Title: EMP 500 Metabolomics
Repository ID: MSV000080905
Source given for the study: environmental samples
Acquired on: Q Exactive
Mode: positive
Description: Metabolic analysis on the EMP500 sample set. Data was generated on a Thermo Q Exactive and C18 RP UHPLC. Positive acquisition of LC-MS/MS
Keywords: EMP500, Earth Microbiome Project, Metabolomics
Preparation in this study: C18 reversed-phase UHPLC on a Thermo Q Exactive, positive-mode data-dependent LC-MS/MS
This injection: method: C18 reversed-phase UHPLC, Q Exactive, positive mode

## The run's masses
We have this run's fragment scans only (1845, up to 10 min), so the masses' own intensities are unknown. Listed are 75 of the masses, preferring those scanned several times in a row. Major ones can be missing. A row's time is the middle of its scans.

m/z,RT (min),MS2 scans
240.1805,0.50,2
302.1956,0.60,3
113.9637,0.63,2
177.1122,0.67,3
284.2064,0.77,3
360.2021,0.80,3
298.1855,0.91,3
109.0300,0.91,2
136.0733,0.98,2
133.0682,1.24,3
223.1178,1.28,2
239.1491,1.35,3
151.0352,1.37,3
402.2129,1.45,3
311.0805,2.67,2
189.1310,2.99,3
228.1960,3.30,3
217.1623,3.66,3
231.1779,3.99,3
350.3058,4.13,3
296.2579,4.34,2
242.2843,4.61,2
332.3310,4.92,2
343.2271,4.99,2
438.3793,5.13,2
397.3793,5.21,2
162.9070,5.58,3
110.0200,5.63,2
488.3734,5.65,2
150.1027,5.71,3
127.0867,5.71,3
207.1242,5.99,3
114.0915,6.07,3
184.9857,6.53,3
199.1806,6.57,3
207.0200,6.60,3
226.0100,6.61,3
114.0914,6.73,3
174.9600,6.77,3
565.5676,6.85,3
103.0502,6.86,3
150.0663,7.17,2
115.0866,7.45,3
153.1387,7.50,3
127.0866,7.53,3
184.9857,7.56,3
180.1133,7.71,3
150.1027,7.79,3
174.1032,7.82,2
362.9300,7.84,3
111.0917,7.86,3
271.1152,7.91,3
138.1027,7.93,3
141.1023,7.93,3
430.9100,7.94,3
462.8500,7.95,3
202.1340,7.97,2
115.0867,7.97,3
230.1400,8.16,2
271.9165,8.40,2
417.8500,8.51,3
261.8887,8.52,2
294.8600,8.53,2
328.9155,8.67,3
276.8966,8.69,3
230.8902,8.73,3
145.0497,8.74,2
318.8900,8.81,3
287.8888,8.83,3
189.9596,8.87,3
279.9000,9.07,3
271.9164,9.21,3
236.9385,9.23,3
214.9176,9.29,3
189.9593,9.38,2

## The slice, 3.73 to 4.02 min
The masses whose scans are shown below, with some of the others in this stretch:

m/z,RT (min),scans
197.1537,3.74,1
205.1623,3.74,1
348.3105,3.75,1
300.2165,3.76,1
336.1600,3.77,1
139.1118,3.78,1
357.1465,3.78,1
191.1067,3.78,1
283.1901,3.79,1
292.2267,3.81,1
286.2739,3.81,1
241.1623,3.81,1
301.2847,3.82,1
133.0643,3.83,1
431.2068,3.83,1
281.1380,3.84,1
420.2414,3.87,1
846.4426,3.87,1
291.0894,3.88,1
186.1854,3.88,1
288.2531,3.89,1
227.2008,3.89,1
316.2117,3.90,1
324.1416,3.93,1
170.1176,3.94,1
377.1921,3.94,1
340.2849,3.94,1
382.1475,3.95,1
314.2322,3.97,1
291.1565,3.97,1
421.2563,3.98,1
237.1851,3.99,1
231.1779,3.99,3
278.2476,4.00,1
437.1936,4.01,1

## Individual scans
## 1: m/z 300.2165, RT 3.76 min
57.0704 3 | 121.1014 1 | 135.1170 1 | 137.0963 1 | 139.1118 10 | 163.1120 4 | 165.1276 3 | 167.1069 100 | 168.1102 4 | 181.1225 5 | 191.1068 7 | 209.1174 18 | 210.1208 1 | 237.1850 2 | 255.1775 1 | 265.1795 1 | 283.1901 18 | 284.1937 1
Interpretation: Likely formula C16H26O4 ([M+NH4]+, ion C16H30NO4+).
Peaks: 139.1118 C9H15O+; 167.1069 C10H15O2+; 181.1225 C11H17O2+; 283.1901 C16H27O4+ (NH3 lost)

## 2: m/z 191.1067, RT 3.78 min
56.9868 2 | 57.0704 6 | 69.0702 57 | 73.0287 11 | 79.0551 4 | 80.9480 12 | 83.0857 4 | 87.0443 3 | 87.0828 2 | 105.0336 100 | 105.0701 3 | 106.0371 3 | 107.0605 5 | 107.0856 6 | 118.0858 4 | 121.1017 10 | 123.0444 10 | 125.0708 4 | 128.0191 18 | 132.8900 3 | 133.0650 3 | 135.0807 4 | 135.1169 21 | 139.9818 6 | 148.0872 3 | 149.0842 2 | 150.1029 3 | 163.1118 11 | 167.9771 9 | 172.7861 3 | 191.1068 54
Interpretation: Likely formula C12H14O2 ([M+H]+, ion C12H15O2+).
Peaks: 57.0704 C4H9+; 69.0702 C5H9+; 73.0287 C3H5O2+; 83.0857 C6H11+; 105.0336 C7H5O+ (C5H10O lost); 107.0856 C8H11+ (C4H4O2 lost); 121.1017 C9H13+ (C3H2O2 lost); 123.0444 C7H7O2+ (C5H8 lost); 135.1169 C10H15+ (C2O2 lost); 163.1118 C11H15O+ (CO lost); 191.1068 C12H15O2+ precursor

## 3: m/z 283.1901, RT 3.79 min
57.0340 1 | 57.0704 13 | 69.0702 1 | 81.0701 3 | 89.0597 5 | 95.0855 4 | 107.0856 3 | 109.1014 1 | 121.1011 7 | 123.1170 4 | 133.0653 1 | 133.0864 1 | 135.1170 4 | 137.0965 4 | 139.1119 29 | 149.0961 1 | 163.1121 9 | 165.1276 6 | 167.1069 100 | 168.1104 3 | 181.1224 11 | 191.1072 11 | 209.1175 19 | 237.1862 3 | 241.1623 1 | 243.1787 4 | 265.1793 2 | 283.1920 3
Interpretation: Appears at about the same time as scan 1, and together they fit one molecule, C16H26O4, as [M+NH4]+ there and [M+H]+ here. The ion is then C16H27O4+.
Peaks: 57.0704 C4H9+; 95.0855 C7H11+; 121.1011 C9H13+; 135.1170 C10H15+; 137.0965 C9H13O+; 139.1119 C9H15O+; 163.1121 C11H15O+; 165.1276 C11H17O+; 167.1069 C10H15O2+; 181.1224 C11H17O2+; 209.1175 C12H17O3+ (C4H10O lost); 283.1920 C16H27O4+ precursor

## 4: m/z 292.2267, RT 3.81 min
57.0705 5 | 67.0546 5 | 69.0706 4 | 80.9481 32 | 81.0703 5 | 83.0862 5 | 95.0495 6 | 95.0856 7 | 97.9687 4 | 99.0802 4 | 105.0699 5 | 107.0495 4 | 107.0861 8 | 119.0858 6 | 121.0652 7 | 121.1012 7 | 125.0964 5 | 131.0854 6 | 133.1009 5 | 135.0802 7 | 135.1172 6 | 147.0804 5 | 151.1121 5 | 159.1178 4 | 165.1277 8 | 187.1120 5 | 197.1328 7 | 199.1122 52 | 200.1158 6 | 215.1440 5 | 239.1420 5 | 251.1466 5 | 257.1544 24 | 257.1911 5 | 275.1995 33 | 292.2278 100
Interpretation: Best ion formula, uncertain: C18H30NO2+.

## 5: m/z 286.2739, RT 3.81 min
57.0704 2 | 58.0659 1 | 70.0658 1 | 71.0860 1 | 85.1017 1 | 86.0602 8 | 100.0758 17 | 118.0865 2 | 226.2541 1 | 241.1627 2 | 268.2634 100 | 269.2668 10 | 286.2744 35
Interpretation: Likely formula C17H35NO2 ([M+H]+, ion C17H36NO2+).
Peaks: 86.0602 C4H8NO+; 100.0758 C5H10NO+; 268.2634 C17H34NO+ (H2O lost); 286.2744 C17H36NO2+ precursor

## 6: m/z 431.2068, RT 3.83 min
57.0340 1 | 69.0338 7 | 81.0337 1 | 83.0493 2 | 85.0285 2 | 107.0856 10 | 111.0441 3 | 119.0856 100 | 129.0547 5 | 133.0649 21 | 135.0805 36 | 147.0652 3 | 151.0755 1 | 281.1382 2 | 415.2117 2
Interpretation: Best ion formula, uncertain: C24H31O7+.
Peaks: 69.0338 C4H5O+; 107.0856 C8H11+; 119.0856 C9H11+; 129.0547 C6H9O3+; 133.0649 C9H9O+; 135.0805 C9H11O+

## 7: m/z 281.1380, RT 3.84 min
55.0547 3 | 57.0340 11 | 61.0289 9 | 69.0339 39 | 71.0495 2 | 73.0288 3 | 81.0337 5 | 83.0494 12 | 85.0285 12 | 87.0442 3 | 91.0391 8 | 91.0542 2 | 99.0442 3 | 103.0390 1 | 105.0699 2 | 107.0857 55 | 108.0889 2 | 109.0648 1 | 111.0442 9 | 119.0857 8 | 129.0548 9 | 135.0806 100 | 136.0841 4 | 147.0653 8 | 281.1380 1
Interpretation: Composition C15H21O5+; not identified further.
Peaks: 57.0340 C3H5O+; 61.0289 C2H5O2+; 69.0339 C4H5O+; 81.0337 C5H5O+; 83.0494 C5H7O+; 85.0285 C4H5O2+; 91.0391 C3H7O3+; 107.0857 C8H11+; 111.0442 C6H7O2+; 119.0857 C9H11+; 129.0548 C6H9O3+; 135.0806 C9H11O+; 147.0653 C6H11O4+; 281.1380 C15H21O5+ precursor
Structure candidates for C15H22O6 [M+H-H2O]+, most likely first: 0.27 Cc1ccc(C2OC(CO)C(O)C(C(O)CO)O2)cc1C; 0.09 Cc1ccc(C2OCC(O)C(C(O)C(O)CO)O2)cc1C; 0.07 Cc1ccc(C2OCC(O)C(C(O)C(O)CO)O2)c(C)c1; 0.57 none of these

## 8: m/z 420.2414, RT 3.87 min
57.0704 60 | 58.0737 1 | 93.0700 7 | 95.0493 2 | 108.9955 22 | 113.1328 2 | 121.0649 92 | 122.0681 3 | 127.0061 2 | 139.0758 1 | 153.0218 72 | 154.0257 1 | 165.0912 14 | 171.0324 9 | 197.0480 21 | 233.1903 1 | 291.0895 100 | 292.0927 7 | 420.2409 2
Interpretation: Likely entsufon, CC(C)(C)CC(C)(C)c1ccc(OCCOCCOCCS(=O)(=O)O)cc1 (C20H34O6S, [M+NH4]+). Class: Benzene and substituted derivatives.
Peaks: 57.0704 C4H9+ (piece *C(C)(C)C); 93.0700 C7H9+; 108.9955 C2H5O3S+; 121.0649 C8H9O+; 153.0218 C4H9O4S+ (piece *CCOCCS(=O)(=O)O); 165.0912 C10H13O2+; 171.0324 C4H11O5S+ (piece *OCCOCCS(=O)(=O)O); 197.0480 C6H13O5S+ (piece *CCOCCOCCS(=O)(=O)O); 291.0895 C12H19O6S+ (piece *c1ccc(OCCOCCOCCS(=O)(=O)O)cc1); 420.2409 C20H38NO6S+ precursor
Structure candidates for C20H34O6S [M+NH4]+, most likely first: 0.80 entsufon, CC(C)(C)CC(C)(C)c1ccc(OCCOCCOCCS(=O)(=O)O)cc1; 0.20 none of these

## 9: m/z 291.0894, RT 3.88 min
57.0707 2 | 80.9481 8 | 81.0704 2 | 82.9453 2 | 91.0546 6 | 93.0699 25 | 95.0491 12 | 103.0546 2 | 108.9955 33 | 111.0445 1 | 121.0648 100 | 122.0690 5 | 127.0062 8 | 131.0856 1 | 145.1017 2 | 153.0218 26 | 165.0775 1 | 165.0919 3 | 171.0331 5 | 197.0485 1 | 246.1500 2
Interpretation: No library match. Ranked ion formulas (unconfirmed): C12H19O6S+, score 0.73; C14H16N2O3P+, score 0.20. The first would be C12H18O6S as [M+H]+. If C12H19O6S+: fragment formulas: 171.0331 C4H11O5S+, 153.0218 C4H9O4S+, 127.0062 C2H7O4S+, 121.0648 C8H9O+, 108.9955 C2H5O3S+, 95.0491 C6H7O+, 93.0699 C7H9+, 91.0546 C7H7+.

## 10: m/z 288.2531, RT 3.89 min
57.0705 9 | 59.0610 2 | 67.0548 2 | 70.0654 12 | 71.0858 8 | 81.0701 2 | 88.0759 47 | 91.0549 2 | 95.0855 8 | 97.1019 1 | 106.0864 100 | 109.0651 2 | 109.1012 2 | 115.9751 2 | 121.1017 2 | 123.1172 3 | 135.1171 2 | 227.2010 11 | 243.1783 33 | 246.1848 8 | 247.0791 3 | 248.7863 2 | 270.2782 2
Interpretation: [M+H]+ of C16H33NO3: Lauryl diethanolamide, CCCCCCCCCCCC(=O)N(CCO)CCO, or an isomer much like it.
Peaks: 57.0705 C4H9+; 70.0654 C4H8N+; 71.0858 C5H11+; 88.0759 C4H10NO+; 95.0855 C7H11+; 106.0864 C4H12NO2+; 227.2010 C14H27O2+ (C2H7NO lost)
Structure candidates for C16H33NO3 [M+H]+, most likely first: 0.15 Lauryl diethanolamide, CCCCCCCCCCCC(=O)N(CCO)CCO; 0.85 none of these

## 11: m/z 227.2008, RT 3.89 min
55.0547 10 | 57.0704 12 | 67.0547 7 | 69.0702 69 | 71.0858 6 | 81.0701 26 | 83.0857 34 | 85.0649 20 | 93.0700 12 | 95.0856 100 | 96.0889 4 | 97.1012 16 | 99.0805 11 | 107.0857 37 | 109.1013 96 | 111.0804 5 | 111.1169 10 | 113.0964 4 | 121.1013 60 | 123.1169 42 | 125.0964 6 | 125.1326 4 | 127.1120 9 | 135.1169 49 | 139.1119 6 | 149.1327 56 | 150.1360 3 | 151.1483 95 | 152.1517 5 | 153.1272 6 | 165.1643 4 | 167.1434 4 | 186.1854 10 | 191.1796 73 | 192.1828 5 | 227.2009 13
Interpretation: Likely formula C14H26O2 ([M+H]+, ion C14H27O2+).
Peaks: 55.0547 C4H7+; 57.0704 C4H9+; 67.0547 C5H7+; 69.0702 C5H9+; 71.0858 C5H11+; 81.0701 C6H9+; 83.0857 C6H11+; 85.0649 C5H9O+; 93.0700 C7H9+; 95.0856 C7H11+; 97.1012 C7H13+; 99.0805 C6H11O+; 107.0857 C8H11+; 109.1013 C8H13+; 111.0804 C7H11O+; 111.1169 C8H15+; 113.0964 C7H13O+; 121.1013 C9H13+; 123.1169 C9H15+; 125.0964 C8H13O+; 127.1120 C8H15O+; 139.1119 C9H15O+ (C5H12O lost); 149.1327 C11H17+; 151.1483 C11H19+ (C3H8O2 lost); 153.1272 C10H17O+ (C4H10O lost); 165.1643 C12H21+ (C2H6O2 lost); 167.1434 C11H19O+ (C3H8O lost); 191.1796 C14H23+ (2 H2O lost); 227.2009 C14H27O2+ precursor

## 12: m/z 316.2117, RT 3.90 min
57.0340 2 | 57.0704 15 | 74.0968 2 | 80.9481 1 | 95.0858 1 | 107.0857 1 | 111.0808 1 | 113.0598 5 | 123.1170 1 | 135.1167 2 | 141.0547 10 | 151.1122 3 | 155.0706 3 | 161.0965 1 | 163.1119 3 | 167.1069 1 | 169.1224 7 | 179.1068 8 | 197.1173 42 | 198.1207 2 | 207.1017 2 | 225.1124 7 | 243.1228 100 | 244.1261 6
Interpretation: Likely formula C16H26O5 ([M+NH4]+, ion C16H30NO5+).
Peaks: 57.0704 C4H9+; 113.0598 C6H9O2+; 141.0547 C7H9O3+; 169.1224 C10H17O2+; 197.1173 C11H17O3+; 243.1228 C12H19O5+ (C4H11N lost)

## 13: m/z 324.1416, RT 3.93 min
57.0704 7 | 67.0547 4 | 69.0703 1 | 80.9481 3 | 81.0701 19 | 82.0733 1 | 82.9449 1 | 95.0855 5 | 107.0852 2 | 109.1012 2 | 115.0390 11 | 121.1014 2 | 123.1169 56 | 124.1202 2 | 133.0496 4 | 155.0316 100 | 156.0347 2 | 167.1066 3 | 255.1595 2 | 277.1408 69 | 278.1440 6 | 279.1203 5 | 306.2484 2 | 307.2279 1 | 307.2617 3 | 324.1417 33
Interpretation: Likely formula C14H23NO6 ([M+Na]+, ion C14H23NNaO6+).
Peaks: 57.0704 C4H9+; 81.0701 C6H9+; 95.0855 C7H11+; 115.0390 C5H7O3+; 123.1169 C9H15+; 155.0316 C5H8NaO4+; 279.1203 C13H20NaO5+ (CH3NO lost); 324.1417 C14H23NNaO6+ precursor

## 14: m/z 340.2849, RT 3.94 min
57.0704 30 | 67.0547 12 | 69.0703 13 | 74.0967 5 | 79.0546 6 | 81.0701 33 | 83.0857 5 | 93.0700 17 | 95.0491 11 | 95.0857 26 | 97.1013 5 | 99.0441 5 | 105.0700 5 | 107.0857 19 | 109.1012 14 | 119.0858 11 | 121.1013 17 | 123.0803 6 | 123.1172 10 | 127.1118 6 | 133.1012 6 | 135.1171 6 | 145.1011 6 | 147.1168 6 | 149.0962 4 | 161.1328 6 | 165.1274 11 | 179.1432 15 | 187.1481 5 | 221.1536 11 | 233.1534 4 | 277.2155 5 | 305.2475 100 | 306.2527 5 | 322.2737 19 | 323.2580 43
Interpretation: Composition C20H38NO3+; not identified further.
Peaks: 57.0704 C4H9+; 67.0547 C5H7+; 69.0703 C5H9+; 79.0546 C6H7+; 81.0701 C6H9+; 83.0857 C6H11+; 93.0700 C7H9+; 95.0491 C6H7O+; 95.0857 C7H11+; 97.1013 C7H13+; 99.0441 C5H7O2+; 105.0700 C8H9+; 107.0857 C8H11+; 109.1012 C8H13+; 119.0858 C9H11+; 121.1013 C9H13+; 123.0803 C8H11O+; 123.1172 C9H15+; 127.1118 C8H15O+; 133.1012 C10H13+; 135.1171 C10H15+; 145.1011 C11H13+; 147.1168 C11H15+; 149.0962 C10H13O+; 161.1328 C12H17+; 165.1274 C11H17O+; 179.1432 C12H19O+; 187.1481 C14H19+; 277.2155 C18H29O2+; 305.2475 C20H33O2+ (H2O + NH3 lost); 322.2737 C20H36NO2+ (H2O lost); 323.2580 C20H35O3+ (NH3 lost)

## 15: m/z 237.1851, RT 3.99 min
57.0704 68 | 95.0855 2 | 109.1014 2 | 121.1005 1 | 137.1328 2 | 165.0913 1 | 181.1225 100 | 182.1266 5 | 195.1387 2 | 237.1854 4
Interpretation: Composition C15H25O2+; not identified further.
Peaks: 57.0704 C4H9+; 181.1225 C11H17O2+ (C4H8 lost); 237.1854 C15H25O2+ precursor

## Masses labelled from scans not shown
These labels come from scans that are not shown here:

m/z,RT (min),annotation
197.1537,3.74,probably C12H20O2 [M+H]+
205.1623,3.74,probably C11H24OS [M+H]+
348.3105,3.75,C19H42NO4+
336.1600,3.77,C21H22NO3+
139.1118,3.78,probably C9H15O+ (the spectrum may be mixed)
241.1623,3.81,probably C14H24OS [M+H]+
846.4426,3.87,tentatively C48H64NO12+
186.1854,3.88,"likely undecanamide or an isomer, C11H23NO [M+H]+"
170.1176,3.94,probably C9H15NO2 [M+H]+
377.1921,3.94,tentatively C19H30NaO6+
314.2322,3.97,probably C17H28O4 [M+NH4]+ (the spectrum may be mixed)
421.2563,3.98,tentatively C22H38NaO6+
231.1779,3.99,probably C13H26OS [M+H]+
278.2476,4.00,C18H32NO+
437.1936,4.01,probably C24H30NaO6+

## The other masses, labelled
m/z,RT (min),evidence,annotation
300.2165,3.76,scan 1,probably C16H26O4 [M+NH4]+
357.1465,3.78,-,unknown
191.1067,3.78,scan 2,probably C12H14O2 [M+H]+
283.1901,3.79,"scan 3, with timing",probably [M+H]+ of the molecule that gives 300.2165 (C16H26O4)
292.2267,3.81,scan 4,tentatively C18H30NO2+
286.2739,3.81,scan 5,probably C17H35NO2 [M+H]+
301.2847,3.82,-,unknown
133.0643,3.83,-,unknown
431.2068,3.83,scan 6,tentatively C24H31O7+
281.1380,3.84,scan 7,C15H21O5+
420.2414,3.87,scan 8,"likely entsufon, C20H34O6S [M+NH4]+, usually a lab contaminant"
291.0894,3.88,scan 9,unknown
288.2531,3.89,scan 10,"Lauryl diethanolamide or an isomer, C16H33NO3 [M+H]+, usually a lab contaminant"
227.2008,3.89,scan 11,probably C14H26O2 [M+H]+
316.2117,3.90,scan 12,probably C16H26O5 [M+NH4]+
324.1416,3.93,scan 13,probably C14H23NO6 [M+Na]+
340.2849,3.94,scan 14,C20H38NO3+
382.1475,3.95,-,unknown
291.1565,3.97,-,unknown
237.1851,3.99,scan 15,C15H25O2+

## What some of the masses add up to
- At 3.76 min, 2 masses probably come from one molecule, C16H26O4: 300.2165 [M+NH4]+ and 283.1901 [M+H]+.